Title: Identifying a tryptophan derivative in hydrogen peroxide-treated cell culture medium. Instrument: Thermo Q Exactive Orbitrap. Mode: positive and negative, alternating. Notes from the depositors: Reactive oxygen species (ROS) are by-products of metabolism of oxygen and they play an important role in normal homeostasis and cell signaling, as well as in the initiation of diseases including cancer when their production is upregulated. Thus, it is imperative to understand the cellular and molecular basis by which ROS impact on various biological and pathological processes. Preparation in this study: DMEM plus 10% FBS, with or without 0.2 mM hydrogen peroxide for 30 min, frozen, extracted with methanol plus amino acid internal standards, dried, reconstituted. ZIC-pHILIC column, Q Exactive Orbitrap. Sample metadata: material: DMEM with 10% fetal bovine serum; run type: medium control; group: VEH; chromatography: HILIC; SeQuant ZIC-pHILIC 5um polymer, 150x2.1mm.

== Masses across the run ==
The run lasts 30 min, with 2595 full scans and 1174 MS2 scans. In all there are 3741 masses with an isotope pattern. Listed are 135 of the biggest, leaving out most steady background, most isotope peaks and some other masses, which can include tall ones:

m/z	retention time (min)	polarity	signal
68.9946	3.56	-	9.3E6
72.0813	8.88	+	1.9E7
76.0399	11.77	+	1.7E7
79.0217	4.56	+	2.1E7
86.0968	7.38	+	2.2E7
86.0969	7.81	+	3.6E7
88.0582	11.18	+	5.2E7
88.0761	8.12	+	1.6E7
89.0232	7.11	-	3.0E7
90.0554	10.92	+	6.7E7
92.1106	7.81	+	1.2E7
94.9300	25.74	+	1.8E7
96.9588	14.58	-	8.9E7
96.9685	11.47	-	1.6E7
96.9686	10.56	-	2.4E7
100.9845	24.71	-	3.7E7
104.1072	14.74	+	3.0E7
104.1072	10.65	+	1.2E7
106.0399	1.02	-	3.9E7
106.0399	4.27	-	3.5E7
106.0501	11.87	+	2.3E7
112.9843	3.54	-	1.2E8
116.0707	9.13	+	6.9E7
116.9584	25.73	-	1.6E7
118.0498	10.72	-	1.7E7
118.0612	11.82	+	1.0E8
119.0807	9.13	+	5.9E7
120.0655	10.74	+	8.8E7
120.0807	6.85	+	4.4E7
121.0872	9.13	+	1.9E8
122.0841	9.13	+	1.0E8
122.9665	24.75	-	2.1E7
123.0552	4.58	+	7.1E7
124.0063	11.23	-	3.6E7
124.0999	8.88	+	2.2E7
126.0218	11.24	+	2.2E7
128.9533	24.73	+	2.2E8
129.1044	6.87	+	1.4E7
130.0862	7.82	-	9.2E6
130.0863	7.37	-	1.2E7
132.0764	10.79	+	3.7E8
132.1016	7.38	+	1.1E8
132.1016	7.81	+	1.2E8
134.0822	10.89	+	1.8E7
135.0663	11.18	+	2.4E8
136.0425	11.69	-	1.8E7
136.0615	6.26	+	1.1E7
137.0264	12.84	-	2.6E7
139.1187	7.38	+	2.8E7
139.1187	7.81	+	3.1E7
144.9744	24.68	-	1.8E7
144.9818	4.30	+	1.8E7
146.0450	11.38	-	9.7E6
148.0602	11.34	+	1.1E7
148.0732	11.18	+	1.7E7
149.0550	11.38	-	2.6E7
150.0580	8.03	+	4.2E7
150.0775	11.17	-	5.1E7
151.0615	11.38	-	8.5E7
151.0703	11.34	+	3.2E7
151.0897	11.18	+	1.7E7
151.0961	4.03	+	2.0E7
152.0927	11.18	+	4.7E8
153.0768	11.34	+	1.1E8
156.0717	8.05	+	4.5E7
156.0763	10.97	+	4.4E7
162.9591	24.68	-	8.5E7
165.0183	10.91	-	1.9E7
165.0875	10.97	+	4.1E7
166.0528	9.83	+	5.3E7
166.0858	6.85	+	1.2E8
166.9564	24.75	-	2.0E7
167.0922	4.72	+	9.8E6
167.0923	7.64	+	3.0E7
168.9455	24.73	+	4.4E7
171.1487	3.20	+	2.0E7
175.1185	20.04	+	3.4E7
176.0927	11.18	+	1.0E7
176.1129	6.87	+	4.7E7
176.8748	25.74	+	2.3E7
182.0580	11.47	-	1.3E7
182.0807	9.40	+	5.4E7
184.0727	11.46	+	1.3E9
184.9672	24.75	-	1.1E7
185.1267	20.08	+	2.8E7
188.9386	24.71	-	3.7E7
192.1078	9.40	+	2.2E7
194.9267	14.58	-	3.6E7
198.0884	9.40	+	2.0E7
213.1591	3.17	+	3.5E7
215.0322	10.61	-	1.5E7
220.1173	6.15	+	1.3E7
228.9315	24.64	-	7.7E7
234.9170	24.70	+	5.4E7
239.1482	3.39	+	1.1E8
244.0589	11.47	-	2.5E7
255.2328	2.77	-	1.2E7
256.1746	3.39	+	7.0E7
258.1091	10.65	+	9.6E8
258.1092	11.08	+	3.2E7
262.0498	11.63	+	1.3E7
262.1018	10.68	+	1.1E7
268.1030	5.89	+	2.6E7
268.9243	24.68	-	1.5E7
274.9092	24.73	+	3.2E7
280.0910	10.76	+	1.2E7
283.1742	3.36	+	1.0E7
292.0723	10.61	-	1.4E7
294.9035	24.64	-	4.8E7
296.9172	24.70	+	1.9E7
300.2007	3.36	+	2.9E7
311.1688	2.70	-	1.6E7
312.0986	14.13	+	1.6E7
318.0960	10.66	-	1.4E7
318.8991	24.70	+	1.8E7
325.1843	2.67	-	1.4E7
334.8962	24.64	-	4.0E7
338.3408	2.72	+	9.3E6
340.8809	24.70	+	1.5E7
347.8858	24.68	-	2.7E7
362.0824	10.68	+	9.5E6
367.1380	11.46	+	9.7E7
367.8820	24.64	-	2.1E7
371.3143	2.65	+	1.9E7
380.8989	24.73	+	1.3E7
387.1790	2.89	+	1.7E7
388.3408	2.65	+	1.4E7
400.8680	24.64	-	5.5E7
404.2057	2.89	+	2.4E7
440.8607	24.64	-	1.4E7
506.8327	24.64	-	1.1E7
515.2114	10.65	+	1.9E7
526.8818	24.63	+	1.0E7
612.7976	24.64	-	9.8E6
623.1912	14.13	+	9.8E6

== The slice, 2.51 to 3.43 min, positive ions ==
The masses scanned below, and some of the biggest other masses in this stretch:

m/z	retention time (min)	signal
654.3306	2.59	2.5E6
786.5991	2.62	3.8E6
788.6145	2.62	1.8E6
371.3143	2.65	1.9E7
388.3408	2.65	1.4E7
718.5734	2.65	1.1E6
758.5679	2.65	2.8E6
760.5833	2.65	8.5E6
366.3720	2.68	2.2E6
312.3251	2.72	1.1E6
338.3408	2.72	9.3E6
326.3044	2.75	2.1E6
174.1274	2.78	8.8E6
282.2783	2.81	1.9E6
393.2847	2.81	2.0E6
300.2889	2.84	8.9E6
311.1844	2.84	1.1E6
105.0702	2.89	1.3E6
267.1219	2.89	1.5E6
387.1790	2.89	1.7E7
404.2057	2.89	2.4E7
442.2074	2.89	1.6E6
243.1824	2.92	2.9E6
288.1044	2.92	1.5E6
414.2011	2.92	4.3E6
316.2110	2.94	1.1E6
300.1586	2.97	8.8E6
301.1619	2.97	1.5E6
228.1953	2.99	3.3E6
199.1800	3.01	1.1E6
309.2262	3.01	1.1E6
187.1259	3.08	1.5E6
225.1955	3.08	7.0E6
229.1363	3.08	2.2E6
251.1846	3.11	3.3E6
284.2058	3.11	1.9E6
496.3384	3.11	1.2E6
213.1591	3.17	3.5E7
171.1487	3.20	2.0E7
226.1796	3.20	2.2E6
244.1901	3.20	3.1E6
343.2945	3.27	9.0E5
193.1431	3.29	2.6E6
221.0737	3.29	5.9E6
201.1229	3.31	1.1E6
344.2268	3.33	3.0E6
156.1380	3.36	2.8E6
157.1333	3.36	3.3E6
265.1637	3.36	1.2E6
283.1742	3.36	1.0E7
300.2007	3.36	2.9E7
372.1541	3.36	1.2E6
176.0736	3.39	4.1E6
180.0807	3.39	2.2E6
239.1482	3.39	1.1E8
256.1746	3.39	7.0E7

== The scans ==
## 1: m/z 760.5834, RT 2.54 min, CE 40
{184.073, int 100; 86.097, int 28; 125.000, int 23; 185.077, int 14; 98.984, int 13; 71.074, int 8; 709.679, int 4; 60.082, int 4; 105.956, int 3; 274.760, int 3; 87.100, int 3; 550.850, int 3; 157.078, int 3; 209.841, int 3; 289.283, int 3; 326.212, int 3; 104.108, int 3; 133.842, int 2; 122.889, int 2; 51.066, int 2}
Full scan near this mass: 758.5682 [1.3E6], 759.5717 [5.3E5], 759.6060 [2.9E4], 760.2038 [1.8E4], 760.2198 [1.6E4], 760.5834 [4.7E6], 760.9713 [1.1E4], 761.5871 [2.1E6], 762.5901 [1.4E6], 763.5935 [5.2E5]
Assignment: PC 34:1, C42H82NO8P, [M+H]+; phosphatidylcholine by its class-specific fragments. Sum composition; the individual chains are not resolved.
Peaks:
  m/z 86.097 C5H12N+
  m/z 98.984 H4O4P+
  m/z 125.000 C2H6O4P+
  m/z 184.073 C5H15NO4P+

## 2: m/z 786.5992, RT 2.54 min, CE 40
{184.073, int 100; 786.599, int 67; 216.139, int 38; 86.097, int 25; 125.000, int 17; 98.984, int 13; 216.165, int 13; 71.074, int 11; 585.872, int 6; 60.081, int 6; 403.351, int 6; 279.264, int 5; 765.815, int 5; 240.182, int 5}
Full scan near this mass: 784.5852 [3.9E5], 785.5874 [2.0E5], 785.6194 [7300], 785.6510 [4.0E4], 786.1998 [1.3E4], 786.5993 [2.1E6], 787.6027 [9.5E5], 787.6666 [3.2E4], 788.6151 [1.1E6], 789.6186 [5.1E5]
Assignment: phosphatidylcholine; PC 36:2; C44H84NO8P; [M+H]+. Only the total of carbons and double bonds is known.
Peaks:
  m/z 60.081 C3H10N+
  m/z 86.097 C5H12N+
  m/z 98.984 H4O4P+
  m/z 125.000 C2H6O4P+
  m/z 184.073 C5H15NO4P+
  m/z 216.139 C14H18NO+
  m/z 786.599 C44H85NO8P+ (precursor)

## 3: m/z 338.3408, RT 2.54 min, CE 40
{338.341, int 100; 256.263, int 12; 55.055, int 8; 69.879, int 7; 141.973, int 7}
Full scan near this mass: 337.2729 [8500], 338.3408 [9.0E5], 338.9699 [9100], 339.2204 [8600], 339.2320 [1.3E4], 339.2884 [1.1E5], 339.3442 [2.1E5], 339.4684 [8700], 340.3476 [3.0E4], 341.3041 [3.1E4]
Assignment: Ion formula C22H44NO+; adduct and structure open.
Peaks:
  m/z 55.055 C4H7+
  m/z 256.263 C16H34NO+ (C6H10 lost)
  m/z 338.341 C22H44NO+ (precursor)
Ranked candidates for C22H43NO [M+H]+:
  N-cyclohexylhexadecanamide, CCCCCCCCCCCCCCCC(=O)NC1CCCCC1, p=0.33
  not listed, p=0.67

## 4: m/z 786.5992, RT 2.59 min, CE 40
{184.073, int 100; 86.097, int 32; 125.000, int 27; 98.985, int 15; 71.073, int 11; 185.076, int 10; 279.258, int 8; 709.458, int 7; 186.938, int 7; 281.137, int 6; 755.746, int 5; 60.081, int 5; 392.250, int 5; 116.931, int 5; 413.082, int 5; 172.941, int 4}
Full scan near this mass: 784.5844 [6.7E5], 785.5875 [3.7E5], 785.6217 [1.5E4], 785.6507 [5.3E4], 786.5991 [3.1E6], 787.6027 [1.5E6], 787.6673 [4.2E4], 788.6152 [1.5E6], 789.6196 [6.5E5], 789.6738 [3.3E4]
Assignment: Level 3: PC 36:2 | C44H84NO8P | [M+H]+. Only the total of carbons and double bonds is known.
Peaks:
  m/z 60.081 C3H10N+
  m/z 86.097 C5H12N+
  m/z 98.985 H4O4P+
  m/z 125.000 C2H6O4P+
  m/z 184.073 C5H15NO4P+

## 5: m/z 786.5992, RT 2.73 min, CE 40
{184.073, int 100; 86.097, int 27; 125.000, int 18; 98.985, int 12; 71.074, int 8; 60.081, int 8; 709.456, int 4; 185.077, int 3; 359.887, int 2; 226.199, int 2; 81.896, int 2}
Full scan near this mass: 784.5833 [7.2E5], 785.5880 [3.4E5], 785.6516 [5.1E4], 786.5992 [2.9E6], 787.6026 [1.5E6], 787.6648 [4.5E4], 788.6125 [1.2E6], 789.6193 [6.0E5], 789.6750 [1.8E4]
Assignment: phosphatidylcholine; PC 36:2; C44H84NO8P; [M+H]+. Sum composition; the individual chains are not resolved.
Peaks:
  m/z 60.081 C3H10N+
  m/z 86.097 C5H12N+
  m/z 98.985 H4O4P+
  m/z 125.000 C2H6O4P+
  m/z 184.073 C5H15NO4P+

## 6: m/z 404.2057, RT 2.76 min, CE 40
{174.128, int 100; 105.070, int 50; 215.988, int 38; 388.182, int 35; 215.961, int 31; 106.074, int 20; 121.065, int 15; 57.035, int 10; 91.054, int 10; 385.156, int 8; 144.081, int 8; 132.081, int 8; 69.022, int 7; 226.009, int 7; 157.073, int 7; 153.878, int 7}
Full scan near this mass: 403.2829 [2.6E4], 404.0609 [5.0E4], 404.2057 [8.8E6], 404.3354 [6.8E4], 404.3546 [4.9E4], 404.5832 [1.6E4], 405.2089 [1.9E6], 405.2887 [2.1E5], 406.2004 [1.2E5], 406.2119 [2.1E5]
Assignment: Ion formula C22H30NO6+; adduct and structure open. Another ion of the same compound would help confirm this.
Peaks:
  m/z 57.035 C3H5O+
  m/z 91.054 C7H7+
  m/z 105.070 C8H9+
  m/z 121.065 C8H9O+
  m/z 174.128 C12H16N+

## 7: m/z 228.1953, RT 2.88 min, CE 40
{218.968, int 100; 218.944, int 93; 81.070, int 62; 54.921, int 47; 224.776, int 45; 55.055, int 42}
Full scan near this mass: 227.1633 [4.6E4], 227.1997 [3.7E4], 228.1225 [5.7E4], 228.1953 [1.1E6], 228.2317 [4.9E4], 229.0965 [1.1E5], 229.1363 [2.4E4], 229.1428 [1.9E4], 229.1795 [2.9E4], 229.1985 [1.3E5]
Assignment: Ion formula C13H26NO2+; adduct and structure open. Much of the strong signal is not assigned to this ion.

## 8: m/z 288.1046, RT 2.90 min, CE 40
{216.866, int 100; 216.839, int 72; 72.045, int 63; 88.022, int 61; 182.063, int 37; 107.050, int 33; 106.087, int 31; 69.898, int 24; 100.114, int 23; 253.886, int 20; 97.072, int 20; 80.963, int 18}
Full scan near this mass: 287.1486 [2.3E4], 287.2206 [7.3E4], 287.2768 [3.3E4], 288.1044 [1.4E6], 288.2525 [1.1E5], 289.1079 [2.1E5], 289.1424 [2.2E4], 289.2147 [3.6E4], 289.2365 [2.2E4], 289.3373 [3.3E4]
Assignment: Tentative composition C16H18NO2S+. This scan alone may not settle the call. Much of the strong signal is not assigned to this ion.

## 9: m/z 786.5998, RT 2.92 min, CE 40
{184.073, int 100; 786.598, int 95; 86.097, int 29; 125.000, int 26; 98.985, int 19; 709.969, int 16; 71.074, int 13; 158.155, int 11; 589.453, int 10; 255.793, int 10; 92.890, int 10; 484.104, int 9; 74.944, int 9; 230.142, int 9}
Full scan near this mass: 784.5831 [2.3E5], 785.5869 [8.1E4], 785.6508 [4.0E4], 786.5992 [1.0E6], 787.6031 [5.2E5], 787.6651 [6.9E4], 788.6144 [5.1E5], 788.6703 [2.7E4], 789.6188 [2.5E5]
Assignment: [M+H]+ of PC 36:2, C44H84NO8P (rule-based lipid annotation). Only the total of carbons and double bonds is known.
Peaks:
  m/z 86.097 C5H12N+
  m/z 98.985 H4O4P+
  m/z 125.000 C2H6O4P+
  m/z 158.155 C9H20NO+
  m/z 184.073 C5H15NO4P+
  m/z 786.598 C44H85NO8P+ (precursor)

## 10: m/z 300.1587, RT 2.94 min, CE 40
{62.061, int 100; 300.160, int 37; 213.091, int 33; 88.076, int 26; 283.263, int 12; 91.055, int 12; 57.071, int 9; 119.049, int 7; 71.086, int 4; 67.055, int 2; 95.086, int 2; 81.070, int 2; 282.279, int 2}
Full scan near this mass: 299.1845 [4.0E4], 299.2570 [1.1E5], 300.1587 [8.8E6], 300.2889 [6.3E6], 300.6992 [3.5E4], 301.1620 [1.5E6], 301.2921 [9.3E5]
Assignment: Tentative composition C18H22NO3+.
Peaks:
  m/z 57.071 C4H9+
  m/z 62.061 C2H8NO+
  m/z 88.076 C4H10NO+
  m/z 91.055 C7H7+
  m/z 119.049 C8H7O+ (C10H15NO2 lost)
  m/z 300.160 C18H22NO3+ (precursor)

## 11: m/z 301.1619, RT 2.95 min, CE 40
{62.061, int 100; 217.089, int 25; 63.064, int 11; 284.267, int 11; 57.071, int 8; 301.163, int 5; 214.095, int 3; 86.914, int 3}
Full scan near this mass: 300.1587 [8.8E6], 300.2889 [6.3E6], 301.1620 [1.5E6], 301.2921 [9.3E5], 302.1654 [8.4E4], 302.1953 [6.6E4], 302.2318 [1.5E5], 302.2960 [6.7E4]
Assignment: Tentative composition C18H22NO3+. The selected precursor is its M+1 isotope peak.

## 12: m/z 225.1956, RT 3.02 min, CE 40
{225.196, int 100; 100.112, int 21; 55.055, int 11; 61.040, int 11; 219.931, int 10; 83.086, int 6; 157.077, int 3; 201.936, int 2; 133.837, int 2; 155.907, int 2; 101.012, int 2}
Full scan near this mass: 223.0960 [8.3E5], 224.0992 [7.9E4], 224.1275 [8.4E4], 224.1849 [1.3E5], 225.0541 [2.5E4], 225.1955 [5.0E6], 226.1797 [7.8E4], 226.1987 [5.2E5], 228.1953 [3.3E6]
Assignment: Likely Dicyclohexylurea, O=C(NC1CCCCC1)NC1CCCCC1 (C13H24N2O, [M+H]+). Likely class: Organic carbonic acids and derivatives.
Peaks:
  m/z 55.055 C4H7+ (C9H18N2O lost)
  m/z 83.086 C6H11+ (C7H14N2O lost)
  m/z 100.112 C6H14N+ (C7H11NO lost)
  m/z 225.196 C13H25N2O+ (precursor)
Ranked candidates for C13H24N2O [M+H]+:
  Dicyclohexylurea, O=C(NC1CCCCC1)NC1CCCCC1, p=0.79
  not listed, p=0.21

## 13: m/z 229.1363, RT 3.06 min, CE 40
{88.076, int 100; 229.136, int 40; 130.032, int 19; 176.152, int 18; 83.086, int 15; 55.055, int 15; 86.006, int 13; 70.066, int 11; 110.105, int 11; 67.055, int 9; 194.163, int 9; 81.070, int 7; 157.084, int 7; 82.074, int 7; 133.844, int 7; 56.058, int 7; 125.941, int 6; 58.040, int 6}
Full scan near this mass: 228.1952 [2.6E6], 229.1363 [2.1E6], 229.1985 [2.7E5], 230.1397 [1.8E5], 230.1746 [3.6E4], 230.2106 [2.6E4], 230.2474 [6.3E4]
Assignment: Tentatively N-cyclohexylmorpholine-4-carbothioamide, S=C(NC1CCCCC1)N1CCOCC1 (C11H20N2OS, [M+H]+).
Peaks:
  m/z 55.055 C4H7+ (C7H14N2OS lost)
  m/z 67.055 C5H7+ (C6H14N2OS lost)
  m/z 70.066 C4H8N+ (C7H13NOS lost)
  m/z 81.070 C6H9+ (C5H12N2OS lost)
  m/z 83.086 C6H11+ (C5H10N2OS lost)
  m/z 86.006 C3H4NS+ (C8H17NO lost)
  m/z 88.076 C4H10NO+ (C7H11NS lost)
  m/z 130.032 C5H8NOS+ (C6H13N lost)
  m/z 229.136 C11H21N2OS+ (precursor)
Ranked candidates for C11H20N2OS [M+H]+:
  N-cyclohexylmorpholine-4-carbothioamide, S=C(NC1CCCCC1)N1CCOCC1, p=0.66
  not listed, p=0.34

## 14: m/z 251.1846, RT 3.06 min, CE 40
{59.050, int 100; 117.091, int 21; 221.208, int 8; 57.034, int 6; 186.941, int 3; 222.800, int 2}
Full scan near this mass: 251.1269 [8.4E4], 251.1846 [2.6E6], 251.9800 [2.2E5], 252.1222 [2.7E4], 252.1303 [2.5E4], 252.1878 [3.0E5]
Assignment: Tentatively Tetrapropylene glycol, CC(O)COC(C)COC(C)COC(C)CO (C12H26O5, [M+H]+).
Peaks:
  m/z 57.034 C3H5O+
  m/z 59.050 C3H7O+ (C9H20O4 lost)
  m/z 117.091 C6H13O2+ (C6H14O3 lost)
Ranked candidates for C12H26O5 [M+H]+:
  Tetrapropylene glycol, CC(O)COC(C)COC(C)COC(C)CO, p=0.53
  CC(O)COCC(C)OC(C)COCC(C)O, p=0.07
  1-[2-[2-(2-hydroxypropoxy)propoxy]propoxy]propan-2-ol, CC(O)COCC(C)OCC(C)OCC(C)O, p=0.06
  3-[3-[3-(3-hydroxypropoxy)propoxy]propoxy]propan-1-ol, OCCCOCCCOCCCOCCCO, p=0.04
  not listed, p=0.30

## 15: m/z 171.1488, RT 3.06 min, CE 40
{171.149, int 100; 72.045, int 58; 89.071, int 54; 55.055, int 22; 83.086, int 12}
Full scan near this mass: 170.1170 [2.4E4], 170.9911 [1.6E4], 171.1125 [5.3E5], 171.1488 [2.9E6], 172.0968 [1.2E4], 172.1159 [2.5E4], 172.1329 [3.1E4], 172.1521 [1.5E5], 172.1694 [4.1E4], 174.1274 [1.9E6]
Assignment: Likely formula C9H18N2O ([M+H]+, ion C9H19N2O+).
Peaks:
  m/z 55.055 C4H7+ (C5H12N2O lost)
  m/z 72.045 C3H6NO+ (C6H13N lost)
  m/z 83.086 C6H11+ (C3H8N2O lost)
  m/z 89.071 C3H9N2O+ (C6H10 lost)
  m/z 171.149 C9H19N2O+ (precursor)
Ranked candidates for C9H18N2O [M+H]+:
  3-Cyclohexyl-1,1-dimethylurea, CN(C)C(=O)NC1CCCCC1, p=0.16
  not listed, p=0.84

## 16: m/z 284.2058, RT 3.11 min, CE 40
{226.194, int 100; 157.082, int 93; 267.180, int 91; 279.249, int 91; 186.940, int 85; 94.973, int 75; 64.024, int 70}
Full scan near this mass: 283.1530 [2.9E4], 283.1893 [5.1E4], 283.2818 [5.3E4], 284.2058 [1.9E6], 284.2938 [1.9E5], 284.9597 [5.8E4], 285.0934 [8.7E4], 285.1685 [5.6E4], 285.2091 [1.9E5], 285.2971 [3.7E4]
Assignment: Tentative composition C12H30NO6+. Another ion of the same compound would help confirm this.

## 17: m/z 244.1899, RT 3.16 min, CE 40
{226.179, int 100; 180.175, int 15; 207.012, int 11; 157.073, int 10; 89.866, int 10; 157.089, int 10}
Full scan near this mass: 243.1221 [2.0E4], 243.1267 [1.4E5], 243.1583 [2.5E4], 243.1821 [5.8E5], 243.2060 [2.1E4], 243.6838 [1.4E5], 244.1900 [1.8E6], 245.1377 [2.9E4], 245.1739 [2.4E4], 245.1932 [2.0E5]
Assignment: Tentative composition C13H26NO3+.

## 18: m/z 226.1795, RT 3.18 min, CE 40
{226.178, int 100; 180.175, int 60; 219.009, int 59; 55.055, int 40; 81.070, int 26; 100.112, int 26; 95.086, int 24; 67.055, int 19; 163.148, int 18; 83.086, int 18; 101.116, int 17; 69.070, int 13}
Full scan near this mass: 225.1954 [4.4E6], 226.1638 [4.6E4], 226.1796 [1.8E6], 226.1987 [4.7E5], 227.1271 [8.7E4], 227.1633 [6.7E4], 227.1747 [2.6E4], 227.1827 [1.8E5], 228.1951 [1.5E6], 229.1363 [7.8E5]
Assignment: Precursor loses CH2O2 to 180.175. No confident formula. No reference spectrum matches.

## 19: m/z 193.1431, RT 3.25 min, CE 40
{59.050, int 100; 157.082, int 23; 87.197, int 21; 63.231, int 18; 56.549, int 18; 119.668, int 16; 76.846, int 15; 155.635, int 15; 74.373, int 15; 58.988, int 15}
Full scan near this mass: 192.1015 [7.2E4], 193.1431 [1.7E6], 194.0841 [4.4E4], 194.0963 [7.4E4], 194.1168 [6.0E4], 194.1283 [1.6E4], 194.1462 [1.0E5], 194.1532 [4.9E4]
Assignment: Tentative composition C9H21O4+. Much of the strong signal is not assigned to this ion.

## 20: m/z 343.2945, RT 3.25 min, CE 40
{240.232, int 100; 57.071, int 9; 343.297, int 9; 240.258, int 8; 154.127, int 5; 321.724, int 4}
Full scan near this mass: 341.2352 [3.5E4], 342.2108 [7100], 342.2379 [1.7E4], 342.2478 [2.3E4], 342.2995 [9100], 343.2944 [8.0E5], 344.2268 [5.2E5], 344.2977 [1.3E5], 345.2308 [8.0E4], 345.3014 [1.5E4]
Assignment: Ion formula C19H39N2O3+; adduct and structure open. This scan alone may not settle the call.

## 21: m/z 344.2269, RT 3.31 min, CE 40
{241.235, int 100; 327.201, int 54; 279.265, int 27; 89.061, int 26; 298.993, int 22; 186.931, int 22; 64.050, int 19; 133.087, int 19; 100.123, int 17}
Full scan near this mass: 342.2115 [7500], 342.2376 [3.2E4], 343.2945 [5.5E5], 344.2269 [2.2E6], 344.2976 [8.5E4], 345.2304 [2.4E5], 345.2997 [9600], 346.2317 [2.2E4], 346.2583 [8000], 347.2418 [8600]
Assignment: Tentative composition C14H34NO8+. Much of the strong signal is not assigned to this ion.

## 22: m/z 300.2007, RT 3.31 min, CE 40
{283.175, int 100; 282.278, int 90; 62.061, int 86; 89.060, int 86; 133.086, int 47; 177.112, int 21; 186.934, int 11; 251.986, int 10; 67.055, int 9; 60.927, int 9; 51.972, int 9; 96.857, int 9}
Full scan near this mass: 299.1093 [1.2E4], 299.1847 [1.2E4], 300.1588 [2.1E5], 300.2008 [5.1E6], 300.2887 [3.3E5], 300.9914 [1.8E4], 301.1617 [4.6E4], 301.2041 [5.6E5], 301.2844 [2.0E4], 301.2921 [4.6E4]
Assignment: Ion formula C12H30NO7+; adduct and structure open. Another ion of the same compound would help confirm this.

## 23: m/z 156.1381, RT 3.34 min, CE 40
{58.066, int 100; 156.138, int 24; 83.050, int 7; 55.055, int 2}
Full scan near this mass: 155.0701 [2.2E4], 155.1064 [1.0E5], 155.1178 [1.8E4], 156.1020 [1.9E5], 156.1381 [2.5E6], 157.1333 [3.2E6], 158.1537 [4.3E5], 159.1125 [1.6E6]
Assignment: Likely Triacetonamine, CC1(C)CC(=O)CC(C)(C)N1 (C9H17NO, [M+H]+).
Peaks:
  m/z 58.066 C3H8N+ (C6H10O lost)
  m/z 83.050 C5H7O+ (C4H11N lost)
  m/z 156.138 C9H18NO+ (precursor)
Ranked candidates for C9H17NO [M+H]+:
  Triacetonamine, CC1(C)CC(=O)CC(C)(C)N1, p=0.86
  not listed, p=0.14

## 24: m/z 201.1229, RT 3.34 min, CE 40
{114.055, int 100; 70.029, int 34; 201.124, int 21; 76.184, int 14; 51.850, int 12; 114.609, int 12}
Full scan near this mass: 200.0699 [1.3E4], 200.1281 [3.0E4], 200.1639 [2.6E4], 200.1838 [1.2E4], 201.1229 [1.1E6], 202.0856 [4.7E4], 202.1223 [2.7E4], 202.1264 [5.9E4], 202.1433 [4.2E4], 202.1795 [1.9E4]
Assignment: Likely dimorpholin-4-ylmethanone, O=C(N1CCOCC1)N1CCOCC1 (C9H16N2O3, [M+H]+). Likely class: Oxazinanes.
Peaks:
  m/z 70.029 C3H4NO+ (C6H13NO2 lost)
  m/z 114.055 C5H8NO2+ (C4H9NO lost)
  m/z 201.124 C9H17N2O3+ (precursor)
Ranked candidates for C9H16N2O3 [M+H]+:
  dimorpholin-4-ylmethanone, O=C(N1CCOCC1)N1CCOCC1, p=0.72
  not listed, p=0.28

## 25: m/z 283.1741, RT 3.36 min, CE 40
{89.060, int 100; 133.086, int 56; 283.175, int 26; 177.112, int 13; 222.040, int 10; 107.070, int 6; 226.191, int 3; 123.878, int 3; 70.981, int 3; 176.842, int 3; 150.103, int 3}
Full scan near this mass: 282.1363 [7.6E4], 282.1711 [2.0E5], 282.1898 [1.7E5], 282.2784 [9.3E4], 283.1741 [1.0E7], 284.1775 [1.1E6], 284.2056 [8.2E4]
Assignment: Likely Hexaethylene glycol, OCCOCCOCCOCCOCCOCCO (C12H26O7, [M+H]+).
Peaks:
  m/z 89.060 C4H9O2+ (C8H18O5 lost)
  m/z 107.070 C4H11O3+ (C8H16O4 lost)
  m/z 133.086 C6H13O3+ (C6H14O4 lost)
  m/z 177.112 C8H17O4+ (C4H10O3 lost)
  m/z 283.175 C12H27O7+ (precursor)
Ranked candidates for C12H26O7 [M+H]+:
  Hexaethylene glycol, OCCOCCOCCOCCOCCOCCO, p=0.82
  not listed, p=0.18

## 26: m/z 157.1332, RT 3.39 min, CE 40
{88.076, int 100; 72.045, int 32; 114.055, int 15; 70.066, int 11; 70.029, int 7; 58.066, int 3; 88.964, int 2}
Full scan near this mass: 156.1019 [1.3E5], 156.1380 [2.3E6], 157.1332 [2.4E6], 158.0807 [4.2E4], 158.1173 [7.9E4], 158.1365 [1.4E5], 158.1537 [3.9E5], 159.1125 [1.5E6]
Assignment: Ion formula C8H17N2O+; adduct and structure open.
Peaks:
  m/z 70.029 C3H4NO+ (C5H13N lost)
  m/z 70.066 C4H8N+ (C4H9NO lost)
  m/z 72.045 C3H6NO+ (C5H11N lost)
  m/z 88.076 C4H10NO+ (C4H7N lost)

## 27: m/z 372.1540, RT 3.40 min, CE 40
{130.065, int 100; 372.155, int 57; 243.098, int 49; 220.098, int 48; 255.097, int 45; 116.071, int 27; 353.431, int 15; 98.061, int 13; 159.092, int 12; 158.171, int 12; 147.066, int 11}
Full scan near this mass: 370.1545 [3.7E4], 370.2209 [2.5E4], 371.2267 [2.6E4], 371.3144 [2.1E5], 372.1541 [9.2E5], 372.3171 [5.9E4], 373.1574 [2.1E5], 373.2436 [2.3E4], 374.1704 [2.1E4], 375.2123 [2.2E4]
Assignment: Ranked ion formulas (unconfirmed): C19H22N3O5+, score 0.30. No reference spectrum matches.

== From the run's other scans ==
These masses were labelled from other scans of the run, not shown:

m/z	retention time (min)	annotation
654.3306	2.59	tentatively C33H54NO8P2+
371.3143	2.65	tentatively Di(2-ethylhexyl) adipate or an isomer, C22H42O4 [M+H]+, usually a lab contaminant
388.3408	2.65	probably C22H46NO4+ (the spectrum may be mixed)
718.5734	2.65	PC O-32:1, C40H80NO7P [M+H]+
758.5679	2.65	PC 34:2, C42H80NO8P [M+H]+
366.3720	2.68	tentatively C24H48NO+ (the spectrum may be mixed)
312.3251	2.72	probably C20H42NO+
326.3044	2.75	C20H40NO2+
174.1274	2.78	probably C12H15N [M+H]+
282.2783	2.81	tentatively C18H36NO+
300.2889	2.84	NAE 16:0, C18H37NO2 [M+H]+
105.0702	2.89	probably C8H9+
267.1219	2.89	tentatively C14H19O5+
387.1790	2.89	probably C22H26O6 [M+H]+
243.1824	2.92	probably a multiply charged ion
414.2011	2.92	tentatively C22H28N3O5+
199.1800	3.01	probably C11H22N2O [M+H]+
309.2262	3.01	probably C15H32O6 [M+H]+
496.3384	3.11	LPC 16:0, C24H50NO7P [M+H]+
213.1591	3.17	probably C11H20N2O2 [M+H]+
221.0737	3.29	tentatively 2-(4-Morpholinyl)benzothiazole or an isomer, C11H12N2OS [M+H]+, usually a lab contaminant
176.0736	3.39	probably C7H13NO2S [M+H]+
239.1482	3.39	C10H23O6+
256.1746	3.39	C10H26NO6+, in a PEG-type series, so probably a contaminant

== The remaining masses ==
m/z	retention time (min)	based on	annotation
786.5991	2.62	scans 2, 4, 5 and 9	PC 36:2, C44H84NO8P [M+H]+
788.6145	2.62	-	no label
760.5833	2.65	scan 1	PC 34:1, C42H82NO8P [M+H]+
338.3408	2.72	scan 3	C22H44NO+
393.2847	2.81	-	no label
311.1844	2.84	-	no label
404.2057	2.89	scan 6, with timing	probably [M+NH4]+ of the molecule that gives 387.1790 (C22H26O6)
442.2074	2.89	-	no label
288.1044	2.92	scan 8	tentatively C16H18NO2S+ (the spectrum may be mixed)
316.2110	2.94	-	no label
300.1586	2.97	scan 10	tentatively C18H22NO3+
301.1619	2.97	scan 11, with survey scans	probably an isotope peak of 300.1586
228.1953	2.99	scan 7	probably C13H26NO2+ (the spectrum may be mixed)
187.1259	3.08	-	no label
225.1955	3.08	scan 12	likely Dicyclohexylurea, C13H24N2O [M+H]+, usually a lab contaminant
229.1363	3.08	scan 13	tentatively N-cyclohexylmorpholine-4-carbothioamide, C11H20N2OS [M+H]+, usually a lab contaminant
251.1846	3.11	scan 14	tentatively Tetrapropylene glycol, C12H26O5 [M+H]+, usually a lab contaminant
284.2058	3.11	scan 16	tentatively C12H30NO6+
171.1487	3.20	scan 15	probably C9H18N2O [M+H]+
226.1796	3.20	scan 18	no label
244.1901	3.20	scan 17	tentatively C13H26NO3+
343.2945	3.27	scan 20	probably C19H39N2O3+
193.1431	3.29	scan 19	tentatively C9H21O4+ (the spectrum may be mixed)
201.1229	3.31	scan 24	likely dimorpholin-4-ylmethanone, C9H16N2O3 [M+H]+, usually a lab contaminant
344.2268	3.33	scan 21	tentatively C14H34NO8+ (the spectrum may be mixed), in a PEG-type series, so probably a contaminant
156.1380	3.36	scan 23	likely Triacetonamine, C9H17NO [M+H]+, usually a lab contaminant
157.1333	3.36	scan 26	C8H17N2O+
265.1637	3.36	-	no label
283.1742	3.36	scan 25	likely Hexaethylene glycol, C12H26O7 [M+H]+, usually a lab contaminant
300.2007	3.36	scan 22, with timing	probably [M+NH4]+ of the molecule that gives 283.1742 (likely Hexaethylene glycol), usually a lab contaminant
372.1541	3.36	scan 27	no label
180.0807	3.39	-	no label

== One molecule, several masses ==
- At 2.89 min, 2 masses probably come from one molecule, C22H26O6: 387.1790 [M+H]+ and 404.2057 [M+NH4]+.
- At 3.36 min, 2 masses probably come from one molecule, likely Hexaethylene glycol (C12H26O7), usually a lab contaminant: 283.1742 [M+H]+ and 300.2007 [M+NH4]+.